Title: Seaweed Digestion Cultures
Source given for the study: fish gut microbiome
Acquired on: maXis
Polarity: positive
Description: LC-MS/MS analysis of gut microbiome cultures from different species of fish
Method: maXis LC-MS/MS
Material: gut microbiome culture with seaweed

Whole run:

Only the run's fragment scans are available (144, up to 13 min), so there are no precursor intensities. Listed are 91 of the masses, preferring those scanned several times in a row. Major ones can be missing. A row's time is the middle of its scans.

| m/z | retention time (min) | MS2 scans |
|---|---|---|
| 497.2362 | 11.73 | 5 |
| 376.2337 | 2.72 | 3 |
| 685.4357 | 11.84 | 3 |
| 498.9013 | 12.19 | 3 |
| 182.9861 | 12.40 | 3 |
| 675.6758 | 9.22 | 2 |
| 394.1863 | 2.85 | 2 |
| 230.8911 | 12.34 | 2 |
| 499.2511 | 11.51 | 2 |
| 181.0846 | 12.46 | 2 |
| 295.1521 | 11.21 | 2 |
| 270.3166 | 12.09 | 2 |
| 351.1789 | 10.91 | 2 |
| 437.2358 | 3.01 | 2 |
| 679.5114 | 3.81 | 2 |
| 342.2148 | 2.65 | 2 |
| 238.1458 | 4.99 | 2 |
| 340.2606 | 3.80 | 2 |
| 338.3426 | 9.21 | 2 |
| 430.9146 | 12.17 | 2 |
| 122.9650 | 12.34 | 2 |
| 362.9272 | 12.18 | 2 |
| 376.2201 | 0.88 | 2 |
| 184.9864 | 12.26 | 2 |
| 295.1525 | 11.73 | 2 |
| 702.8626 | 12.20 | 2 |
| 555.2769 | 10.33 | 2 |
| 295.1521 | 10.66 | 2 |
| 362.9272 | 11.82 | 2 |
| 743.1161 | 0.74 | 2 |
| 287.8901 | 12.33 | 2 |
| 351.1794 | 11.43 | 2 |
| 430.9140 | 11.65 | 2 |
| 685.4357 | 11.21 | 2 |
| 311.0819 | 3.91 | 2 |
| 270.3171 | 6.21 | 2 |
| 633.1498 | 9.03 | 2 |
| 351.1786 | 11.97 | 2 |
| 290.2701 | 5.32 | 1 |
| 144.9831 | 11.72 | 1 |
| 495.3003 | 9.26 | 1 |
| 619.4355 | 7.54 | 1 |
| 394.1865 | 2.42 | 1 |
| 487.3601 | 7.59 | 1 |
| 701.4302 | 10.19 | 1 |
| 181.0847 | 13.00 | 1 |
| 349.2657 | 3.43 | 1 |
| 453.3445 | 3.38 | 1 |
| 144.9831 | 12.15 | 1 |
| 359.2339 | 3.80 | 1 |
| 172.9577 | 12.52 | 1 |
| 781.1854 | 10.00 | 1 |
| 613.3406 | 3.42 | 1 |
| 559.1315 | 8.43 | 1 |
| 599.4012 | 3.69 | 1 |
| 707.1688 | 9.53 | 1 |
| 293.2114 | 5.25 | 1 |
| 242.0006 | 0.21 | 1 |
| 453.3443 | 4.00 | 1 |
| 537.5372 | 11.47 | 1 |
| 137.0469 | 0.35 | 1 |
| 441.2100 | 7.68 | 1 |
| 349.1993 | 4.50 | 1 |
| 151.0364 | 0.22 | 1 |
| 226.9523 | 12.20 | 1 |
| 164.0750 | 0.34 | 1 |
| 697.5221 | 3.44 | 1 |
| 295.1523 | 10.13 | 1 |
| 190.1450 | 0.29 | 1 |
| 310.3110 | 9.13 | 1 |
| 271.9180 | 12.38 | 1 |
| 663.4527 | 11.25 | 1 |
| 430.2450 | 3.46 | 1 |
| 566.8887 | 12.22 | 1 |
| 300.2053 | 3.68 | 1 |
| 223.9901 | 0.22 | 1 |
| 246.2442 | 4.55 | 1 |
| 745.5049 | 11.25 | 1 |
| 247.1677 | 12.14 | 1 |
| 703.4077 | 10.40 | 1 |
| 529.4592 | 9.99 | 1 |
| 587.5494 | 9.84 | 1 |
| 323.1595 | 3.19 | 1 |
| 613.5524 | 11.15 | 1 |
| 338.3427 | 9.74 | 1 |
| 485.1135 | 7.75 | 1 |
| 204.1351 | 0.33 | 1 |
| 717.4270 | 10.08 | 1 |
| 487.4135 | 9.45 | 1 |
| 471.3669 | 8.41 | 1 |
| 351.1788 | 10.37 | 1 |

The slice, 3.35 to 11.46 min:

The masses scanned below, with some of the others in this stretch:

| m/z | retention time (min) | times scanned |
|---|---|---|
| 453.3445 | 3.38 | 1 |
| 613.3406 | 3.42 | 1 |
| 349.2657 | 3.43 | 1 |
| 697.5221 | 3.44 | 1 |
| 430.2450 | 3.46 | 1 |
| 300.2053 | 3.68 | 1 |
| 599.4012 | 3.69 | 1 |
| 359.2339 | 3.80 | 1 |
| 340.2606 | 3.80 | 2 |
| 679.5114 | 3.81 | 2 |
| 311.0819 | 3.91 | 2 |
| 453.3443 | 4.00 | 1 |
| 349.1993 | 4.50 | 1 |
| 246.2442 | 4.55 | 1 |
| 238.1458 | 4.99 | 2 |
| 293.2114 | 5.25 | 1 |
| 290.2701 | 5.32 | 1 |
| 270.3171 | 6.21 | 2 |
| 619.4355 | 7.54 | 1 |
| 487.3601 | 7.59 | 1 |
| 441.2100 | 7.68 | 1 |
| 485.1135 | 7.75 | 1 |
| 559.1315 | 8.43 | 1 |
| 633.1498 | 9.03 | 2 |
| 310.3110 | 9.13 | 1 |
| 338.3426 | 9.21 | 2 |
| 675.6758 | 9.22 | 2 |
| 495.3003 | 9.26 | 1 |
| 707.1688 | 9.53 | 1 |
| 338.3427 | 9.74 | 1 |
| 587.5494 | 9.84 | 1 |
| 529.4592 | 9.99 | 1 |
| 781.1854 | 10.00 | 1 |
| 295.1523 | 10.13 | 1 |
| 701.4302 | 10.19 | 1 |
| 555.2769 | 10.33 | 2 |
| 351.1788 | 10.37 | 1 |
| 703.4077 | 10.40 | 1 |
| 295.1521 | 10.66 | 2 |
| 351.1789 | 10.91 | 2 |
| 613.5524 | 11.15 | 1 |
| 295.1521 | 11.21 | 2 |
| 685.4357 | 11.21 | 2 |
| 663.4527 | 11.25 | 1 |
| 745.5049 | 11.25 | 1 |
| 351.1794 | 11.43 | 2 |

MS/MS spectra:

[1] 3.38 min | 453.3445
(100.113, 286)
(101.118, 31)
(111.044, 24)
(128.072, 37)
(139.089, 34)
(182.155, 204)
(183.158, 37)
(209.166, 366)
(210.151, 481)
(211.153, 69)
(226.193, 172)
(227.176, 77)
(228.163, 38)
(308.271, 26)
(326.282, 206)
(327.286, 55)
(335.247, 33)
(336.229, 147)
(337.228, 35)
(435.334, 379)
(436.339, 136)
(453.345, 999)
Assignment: The ion is C24H45N4O4+. Estimated probability 1.00.
Peaks: 453.345: C24H45N4O4+ precursor | 435.334: C24H43N4O3+ loss of H2O | 336.229: C18H30N3O3+ | 326.282: C18H36N3O2+ | 308.271: C18H34N3O+ | 227.176: C12H23N2O2+ | 210.151: C12H20NO2+ | 209.166: C12H21N2O+ | 182.155: C11H20NO+ | 128.072: C6H10NO2+ | 111.044: C6H7O2+ | 100.113: C6H14N+

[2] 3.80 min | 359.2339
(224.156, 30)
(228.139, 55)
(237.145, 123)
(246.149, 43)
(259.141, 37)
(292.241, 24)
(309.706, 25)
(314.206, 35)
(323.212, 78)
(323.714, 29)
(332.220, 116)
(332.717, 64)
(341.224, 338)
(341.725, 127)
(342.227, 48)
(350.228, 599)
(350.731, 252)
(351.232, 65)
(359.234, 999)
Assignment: Losses from the precursor: H2O to 341.224, 2 H2O to 323.212. Formula: undetermined. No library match.

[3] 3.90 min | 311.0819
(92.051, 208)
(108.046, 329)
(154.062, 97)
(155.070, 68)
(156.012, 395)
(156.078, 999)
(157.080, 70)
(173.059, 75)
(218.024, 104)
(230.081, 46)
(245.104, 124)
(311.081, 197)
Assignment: Likely Sulfadimethoxine, COc1cc(NS(=O)(=O)c2ccc(N)cc2)nc(OC)n1 (C12H14N4O4S, [M+H]+). Estimated probability 0.79. Likely class: Benzene and substituted derivatives.
Peaks: 311.081: C12H15N4O4S+ precursor | 245.104: C12H13N4O2+ loss of H2O2S | 218.024: C6H8N3O4S+ (piece *S(=O)(=O)Nc1cc(OC)nc(OC)n1) | 156.078: C6H10N3O2+ (piece *Nc1cc(OC)nc(OC)n1) | 156.012: C6H6NO2S+ (piece *S(=O)(=O)c1ccc(N)cc1) | 154.062: C6H8N3O2+ (piece *Nc1cc(OC)nc(OC)n1) | 108.046: C6H6NO+ | 92.051: C6H6N+ (piece *c1ccc(N)cc1)
Chance of each structure for C12H14N4O4S [M+H]+: Sulfadimethoxine, COc1cc(NS(=O)(=O)c2ccc(N)cc2)nc(OC)n1 (0.79) | sulphamoprine, COc1cc(OC)nc(NS(=O)(=O)c2ccc(N)cc2)n1 (0.09) | Sulfadoxine, COc1ncnc(NS(=O)(=O)c2ccc(N)cc2)c1OC (0.05) | other (0.07)

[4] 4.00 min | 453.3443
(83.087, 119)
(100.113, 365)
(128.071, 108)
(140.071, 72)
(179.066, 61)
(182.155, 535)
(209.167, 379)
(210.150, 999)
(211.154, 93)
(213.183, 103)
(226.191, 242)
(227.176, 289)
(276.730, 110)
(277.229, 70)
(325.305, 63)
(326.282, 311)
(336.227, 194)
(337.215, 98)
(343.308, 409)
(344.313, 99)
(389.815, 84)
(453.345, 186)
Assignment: The ion is C24H45N4O4+. Estimated probability 1.00.
Peaks: 453.345: C24H45N4O4+ precursor | 343.308: C18H39N4O2+ | 337.215: C18H29N2O4+ | 336.227: C18H30N3O3+ | 277.229: C17H29N2O+ | 227.176: C12H23N2O2+ | 226.191: C12H24N3O+ | 210.150: C12H20NO2+ | 209.167: C12H21N2O+ | 182.155: C11H20NO+ | 140.071: C7H10NO2+ | 128.071: C6H10NO2+ | 100.113: C6H14N+

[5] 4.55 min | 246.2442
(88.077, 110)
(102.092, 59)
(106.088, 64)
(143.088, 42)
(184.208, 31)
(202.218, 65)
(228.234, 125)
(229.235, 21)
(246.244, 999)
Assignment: The ion is C14H32NO2+. Estimated probability 1.00.
Peaks: 246.244: C14H32NO2+ precursor | 228.234: C14H30NO+ loss of H2O | 202.218: C12H28NO+ loss of C2H4O | 184.208: C12H26N+ loss of C2H6O2

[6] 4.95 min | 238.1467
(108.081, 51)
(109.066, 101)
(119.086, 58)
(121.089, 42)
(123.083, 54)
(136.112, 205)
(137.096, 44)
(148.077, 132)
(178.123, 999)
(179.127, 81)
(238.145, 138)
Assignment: By mass alone: 109.066 C7H9O+. Formula: undetermined. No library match.

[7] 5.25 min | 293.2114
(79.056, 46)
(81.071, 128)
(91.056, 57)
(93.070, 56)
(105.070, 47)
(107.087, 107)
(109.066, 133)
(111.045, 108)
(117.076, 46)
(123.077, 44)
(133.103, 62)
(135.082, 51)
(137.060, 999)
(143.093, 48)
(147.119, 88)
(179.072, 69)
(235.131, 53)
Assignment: Ion formula probably C18H29O3+. Estimated probability 0.65.
Peaks: 179.072: C10H11O3+ | 137.060: C8H9O2+ | 135.082: C9H11O+ | 111.045: C6H7O2+ | 109.066: C7H9O+ | 107.087: C8H11+ | 105.070: C8H9+ | 93.070: C7H9+ | 91.056: C7H7+ | 81.071: C6H9+
Chance of each structure for C18H28O3 [M+H]+: [7]-Paradol, CCCCCCCCC(=O)CCc1ccc(O)c(OC)c1 (0.29) | other (0.71)

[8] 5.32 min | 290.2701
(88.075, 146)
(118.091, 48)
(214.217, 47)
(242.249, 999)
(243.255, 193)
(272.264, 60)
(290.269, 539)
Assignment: Likely formula C16H35NO3 ([M+H]+, ion C16H36NO3+). Estimated probability 0.81. Likely class: Organonitrogen compounds.
Peaks: 290.269: C16H36NO3+ precursor | 242.249: C15H32NO+ loss of CH4O2 | 214.217: C13H28NO+ loss of C3H8O2 | 88.075: C4H10NO+
Chance of each structure for C16H35NO3 [M+H]+: N,N-bis(2-hydroxyethyl)dodecan-1-amine oxide, CCCCCCCCCCCC[N+]([O-])(CCO)CCO (0.46) | other (0.54)

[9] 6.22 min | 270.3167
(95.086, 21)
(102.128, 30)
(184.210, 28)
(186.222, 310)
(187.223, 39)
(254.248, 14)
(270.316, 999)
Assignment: The ion is C18H40N+. Estimated probability 1.00.
Peaks: 270.316: C18H40N+ precursor | 186.222: C12H28N+ loss of C6H12 | 102.128: C6H16N+

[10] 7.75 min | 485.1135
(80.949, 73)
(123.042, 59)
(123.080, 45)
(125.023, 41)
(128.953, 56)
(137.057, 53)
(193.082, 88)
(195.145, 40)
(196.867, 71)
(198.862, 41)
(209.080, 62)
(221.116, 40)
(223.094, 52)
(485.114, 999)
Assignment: Ion formula probably C23H21F3N2NaO3S+. This ion alone may not settle the call. Estimated probability 0.78.
Peaks: 485.114: C23H21F3N2NaO3S+ precursor | 123.080: C8H11O+

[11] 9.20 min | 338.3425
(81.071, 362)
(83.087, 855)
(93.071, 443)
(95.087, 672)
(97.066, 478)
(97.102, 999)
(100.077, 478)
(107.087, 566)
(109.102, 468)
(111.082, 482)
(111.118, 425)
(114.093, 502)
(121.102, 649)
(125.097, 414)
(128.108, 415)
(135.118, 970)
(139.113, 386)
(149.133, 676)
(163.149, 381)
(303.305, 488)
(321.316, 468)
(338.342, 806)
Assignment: The ion is C22H44NO+. Estimated probability 1.00.
Peaks: 338.342: C22H44NO+ precursor | 321.316: C22H41O+ loss of NH3 | 303.305: C22H39+ loss of H2O + NH3 | 163.149: C12H19+ | 149.133: C11H17+ | 139.113: C9H15O+ | 135.118: C10H15+ | 128.108: C7H14NO+ | 125.097: C8H13O+ | 121.102: C9H13+ | 114.093: C6H12NO+ | 111.118: C8H15+ | 111.082: C7H11O+ | 109.102: C8H13+ | 107.087: C8H11+ | 100.077: C5H10NO+ | 97.102: C7H13+ | 97.066: C6H9O+ | 95.087: C7H11+ | 93.071: C7H9+ | 83.087: C6H11+ | 81.071: C6H9+

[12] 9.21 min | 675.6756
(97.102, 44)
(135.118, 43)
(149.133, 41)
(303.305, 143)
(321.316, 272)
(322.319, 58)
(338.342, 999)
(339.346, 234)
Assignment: The ion is C44H87N2O2+. Estimated probability 0.99. Likely class: Fatty Acyls.
Peaks: 338.342: C22H44NO+ | 321.316: C22H41O+ | 303.305: C22H39+ | 149.133: C11H17+ | 135.118: C10H15+ | 97.102: C7H13+

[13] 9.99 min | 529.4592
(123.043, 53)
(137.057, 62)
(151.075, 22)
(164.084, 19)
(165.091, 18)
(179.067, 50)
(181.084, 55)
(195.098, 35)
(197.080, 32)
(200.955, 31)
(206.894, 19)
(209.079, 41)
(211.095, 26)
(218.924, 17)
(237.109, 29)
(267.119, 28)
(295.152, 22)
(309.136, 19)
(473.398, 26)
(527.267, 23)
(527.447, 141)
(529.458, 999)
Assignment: Losses from the precursor: C4H8 to 473.398. Candidate ion formulas, none certain: C30H61N2O5+ 0.12. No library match.

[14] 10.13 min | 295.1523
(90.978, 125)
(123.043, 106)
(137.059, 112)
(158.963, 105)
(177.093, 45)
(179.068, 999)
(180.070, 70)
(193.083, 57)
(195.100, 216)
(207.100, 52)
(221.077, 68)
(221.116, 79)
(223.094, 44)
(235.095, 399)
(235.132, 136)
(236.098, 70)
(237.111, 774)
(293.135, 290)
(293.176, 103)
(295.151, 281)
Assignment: Ion formula probably C14H24NaO5+. Estimated probability 0.80.
Peaks: 295.151: C14H24NaO5+ precursor | 235.132: C12H20NaO3+ loss of C2H4O2 | 235.095: C11H16NaO4+ loss of C3H8O | 223.094: C10H16NaO4+ loss of C4H8O | 221.077: C10H14NaO4+ loss of C4H10O | 195.100: C9H16NaO3+ | 193.083: C9H14NaO3+ | 179.068: C8H12NaO3+ | 177.093: C11H13O2+ | 90.978: C3NaO2+
Chance of each structure for C14H24O5 [M+Na]+: 1,2-bis[(4S)-2,2-dimethyl-1,3-dioxolan-4-yl]but-3-en-2-ol, C=CC(O)(CC1COC(C)(C)O1)C1COC(C)(C)O1 (0.16) | other (0.84)

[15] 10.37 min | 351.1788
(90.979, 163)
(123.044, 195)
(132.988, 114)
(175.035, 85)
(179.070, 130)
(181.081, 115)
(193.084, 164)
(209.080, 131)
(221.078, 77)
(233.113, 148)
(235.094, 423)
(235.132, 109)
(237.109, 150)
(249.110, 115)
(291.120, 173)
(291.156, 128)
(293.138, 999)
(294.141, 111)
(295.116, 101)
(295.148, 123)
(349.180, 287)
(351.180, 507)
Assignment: Likely formula C17H28O6 ([M+Na]+, ion C17H28NaO6+). Estimated probability 0.80.
Peaks: 351.180: C17H28NaO6+ precursor | 295.116: C13H20NaO6+ loss of C4H8 | 291.156: C15H24NaO4+ loss of C2H4O2 | 291.120: C14H20NaO5+ loss of C3H8O | 249.110: C12H18NaO4+ | 237.109: C11H18NaO4+ | 235.094: C11H16NaO4+ | 221.078: C10H14NaO4+ | 193.084: C9H14NaO3+ | 123.044: C7H7O2+ | 90.979: C3NaO2+

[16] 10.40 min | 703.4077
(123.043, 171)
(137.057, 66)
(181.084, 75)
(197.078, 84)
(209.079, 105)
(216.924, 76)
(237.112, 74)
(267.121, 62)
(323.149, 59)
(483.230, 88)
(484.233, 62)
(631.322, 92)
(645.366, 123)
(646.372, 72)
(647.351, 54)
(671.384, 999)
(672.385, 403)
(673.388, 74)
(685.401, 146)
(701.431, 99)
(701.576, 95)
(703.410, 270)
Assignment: Losses from the precursor: H2O to 685.401, CH4O to 671.384. Candidate ion formulas, none certain: C40H55N4O7+ 0.10. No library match.

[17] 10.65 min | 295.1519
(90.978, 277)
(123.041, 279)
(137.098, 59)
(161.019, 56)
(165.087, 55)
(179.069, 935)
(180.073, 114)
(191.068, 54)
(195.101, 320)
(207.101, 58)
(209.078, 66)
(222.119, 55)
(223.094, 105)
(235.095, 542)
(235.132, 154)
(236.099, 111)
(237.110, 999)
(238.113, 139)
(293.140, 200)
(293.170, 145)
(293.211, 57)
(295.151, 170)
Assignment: Ion formula probably C14H24NaO5+. Estimated probability 0.80.
Peaks: 295.151: C14H24NaO5+ precursor | 237.110: C11H18NaO4+ loss of C3H6O | 235.132: C12H20NaO3+ loss of C2H4O2 | 235.095: C11H16NaO4+ loss of C3H8O | 223.094: C10H16NaO4+ loss of C4H8O | 209.078: C9H14NaO4+ loss of C5H10O | 191.068: C9H12NaO3+ | 179.069: C8H12NaO3+ | 137.098: C9H13O+ | 123.041: C5H8NaO2+ | 90.978: C3NaO2+
Chance of each structure for C14H24O5 [M+Na]+: 1,2-bis[(4S)-2,2-dimethyl-1,3-dioxolan-4-yl]but-3-en-2-ol, C=CC(O)(CC1COC(C)(C)O1)C1COC(C)(C)O1 (0.16) | other (0.84)

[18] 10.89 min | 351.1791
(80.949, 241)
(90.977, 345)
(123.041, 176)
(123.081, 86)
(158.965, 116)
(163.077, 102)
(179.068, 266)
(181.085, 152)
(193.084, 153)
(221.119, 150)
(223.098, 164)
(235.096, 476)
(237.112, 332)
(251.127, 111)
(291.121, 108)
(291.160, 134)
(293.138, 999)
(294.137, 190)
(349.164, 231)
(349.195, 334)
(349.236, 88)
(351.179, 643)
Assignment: Likely formula C17H28O6 ([M+Na]+, ion C17H28NaO6+).

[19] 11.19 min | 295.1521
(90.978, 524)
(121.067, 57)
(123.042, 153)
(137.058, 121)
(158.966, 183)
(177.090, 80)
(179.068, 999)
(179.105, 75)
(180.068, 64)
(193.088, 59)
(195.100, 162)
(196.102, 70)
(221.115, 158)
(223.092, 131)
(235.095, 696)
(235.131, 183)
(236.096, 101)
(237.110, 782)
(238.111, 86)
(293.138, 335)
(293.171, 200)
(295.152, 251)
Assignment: Ion formula probably C14H24NaO5+. Estimated probability 0.80.
Peaks: 295.152: C14H24NaO5+ precursor | 237.110: C11H18NaO4+ loss of C3H6O | 235.131: C12H20NaO3+ loss of C2H4O2 | 235.095: C11H16NaO4+ loss of C3H8O | 221.115: C11H18NaO3+ loss of C3H6O2 | 195.100: C9H16NaO3+ | 179.105: C9H16NaO2+ | 179.068: C8H12NaO3+ | 177.090: C9H14NaO2+ | 137.058: C6H10NaO2+ | 123.042: C5H8NaO2+ | 90.978: C3NaO2+
Chance of each structure for C14H24O5 [M+Na]+: 1,2-bis[(4S)-2,2-dimethyl-1,3-dioxolan-4-yl]but-3-en-2-ol, C=CC(O)(CC1COC(C)(C)O1)C1COC(C)(C)O1 (0.16) | other (0.84)

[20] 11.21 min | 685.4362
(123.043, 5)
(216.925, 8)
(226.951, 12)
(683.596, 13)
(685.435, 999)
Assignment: The ion is C42H63NaO4P+. This ion alone may not settle the call.

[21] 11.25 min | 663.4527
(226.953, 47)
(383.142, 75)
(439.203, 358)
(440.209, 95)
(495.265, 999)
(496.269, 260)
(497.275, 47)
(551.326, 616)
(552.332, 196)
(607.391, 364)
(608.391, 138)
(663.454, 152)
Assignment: C42H63O4P, seen as [M+H]+. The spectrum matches Tris(2,4-di-tert-butylphenyl)phosphate, CC(C)(C)c1ccc(OP(=O)(Oc2ccc(C(C)(C)C)cc2C(C)(C)C)Oc2ccc(C(C)(C)C)cc2C(C)(C)C)c(C(C)(C)C)c1 (MSI level 2).
Peaks: 663.454: C42H64O4P+ precursor | 607.391: C38H56O4P+ loss of C4H8 | 551.326: C34H48O4P+ | 495.265: C30H40O4P+ | 439.203: C26H32O4P+ | 383.142: C22H24O4P+

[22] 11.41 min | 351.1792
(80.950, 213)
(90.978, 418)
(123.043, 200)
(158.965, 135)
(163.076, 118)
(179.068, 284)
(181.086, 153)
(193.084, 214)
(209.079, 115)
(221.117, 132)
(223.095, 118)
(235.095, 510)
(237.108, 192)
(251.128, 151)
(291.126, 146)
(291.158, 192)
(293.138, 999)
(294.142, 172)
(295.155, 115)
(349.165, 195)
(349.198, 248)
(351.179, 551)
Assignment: Likely formula C17H28O6 ([M+Na]+, ion C17H28NaO6+). Estimated probability 0.82.
Peaks: 351.179: C17H28NaO6+ precursor | 291.158: C15H24NaO4+ loss of C2H4O2 | 235.095: C11H16NaO4+ | 223.095: C10H16NaO4+ | 193.084: C9H14NaO3+ | 181.086: C10H13O3+ | 179.068: C8H12NaO3+ | 163.076: C10H11O2+ | 90.978: C3NaO2+

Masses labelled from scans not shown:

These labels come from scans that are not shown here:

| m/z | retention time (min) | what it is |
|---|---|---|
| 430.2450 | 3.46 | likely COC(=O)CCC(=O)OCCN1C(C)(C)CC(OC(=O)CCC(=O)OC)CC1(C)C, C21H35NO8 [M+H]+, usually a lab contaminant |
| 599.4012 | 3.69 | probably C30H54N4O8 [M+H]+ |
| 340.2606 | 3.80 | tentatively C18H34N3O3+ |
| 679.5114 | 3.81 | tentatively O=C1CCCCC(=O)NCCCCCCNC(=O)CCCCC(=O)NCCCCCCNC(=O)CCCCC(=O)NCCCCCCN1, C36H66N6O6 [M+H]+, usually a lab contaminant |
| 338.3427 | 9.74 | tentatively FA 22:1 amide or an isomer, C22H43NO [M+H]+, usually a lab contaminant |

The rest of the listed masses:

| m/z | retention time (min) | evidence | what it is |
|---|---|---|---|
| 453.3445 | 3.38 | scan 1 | C24H45N4O4+ |
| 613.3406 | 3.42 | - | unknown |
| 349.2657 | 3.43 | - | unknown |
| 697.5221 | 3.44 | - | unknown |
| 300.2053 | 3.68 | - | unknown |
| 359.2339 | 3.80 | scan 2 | unknown |
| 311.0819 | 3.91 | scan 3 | likely Sulfadimethoxine, C12H14N4O4S [M+H]+, often an added standard |
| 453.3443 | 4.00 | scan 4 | C24H45N4O4+ |
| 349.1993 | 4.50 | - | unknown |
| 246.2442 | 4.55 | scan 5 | C14H32NO2+ |
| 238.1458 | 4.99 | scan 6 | unknown |
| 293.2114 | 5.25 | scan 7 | tentatively C18H29O3+ |
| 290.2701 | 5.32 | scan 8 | probably C16H35NO3 [M+H]+ |
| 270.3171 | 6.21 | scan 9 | C18H40N+ |
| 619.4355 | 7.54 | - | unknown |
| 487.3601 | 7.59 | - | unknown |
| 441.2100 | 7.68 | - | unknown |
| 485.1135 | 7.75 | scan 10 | tentatively C23H21F3N2NaO3S+ |
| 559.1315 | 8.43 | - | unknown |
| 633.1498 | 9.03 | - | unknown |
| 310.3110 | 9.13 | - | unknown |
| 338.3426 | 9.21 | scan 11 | C22H44NO+ |
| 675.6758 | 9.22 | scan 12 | C44H87N2O2+ |
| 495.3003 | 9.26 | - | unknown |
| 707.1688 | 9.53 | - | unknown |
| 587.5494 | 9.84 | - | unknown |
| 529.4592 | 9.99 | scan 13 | unknown |
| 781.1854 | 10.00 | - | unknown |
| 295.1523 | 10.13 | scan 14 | tentatively C14H24NaO5+ |
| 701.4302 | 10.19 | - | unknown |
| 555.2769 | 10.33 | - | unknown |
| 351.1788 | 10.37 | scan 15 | probably C17H28O6 [M+Na]+ |
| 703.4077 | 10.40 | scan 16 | unknown |
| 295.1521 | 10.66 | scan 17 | tentatively C14H24NaO5+ |
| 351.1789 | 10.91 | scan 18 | probably C17H28O6 [M+Na]+ |
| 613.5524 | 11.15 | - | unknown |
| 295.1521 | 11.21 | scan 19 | tentatively C14H24NaO5+ |
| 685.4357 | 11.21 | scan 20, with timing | probably [M+Na]+ of the molecule that gives 663.4527 (putatively Tris(2,4-di-tert-butylphenyl)phosphate), usually a lab contaminant |
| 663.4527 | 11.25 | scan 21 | putatively Tris(2,4-di-tert-butylphenyl)phosphate, C42H63O4P [M+H]+, usually a lab contaminant |
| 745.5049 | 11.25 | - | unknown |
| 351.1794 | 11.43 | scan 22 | probably C17H28O6 [M+Na]+ |

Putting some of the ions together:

- At 11.25 min, 2 masses probably come from one molecule, putatively Tris(2,4-di-tert-butylphenyl)phosphate (C42H63O4P), usually a lab contaminant: 663.4527 [M+H]+ and 685.4357 [M+Na]+.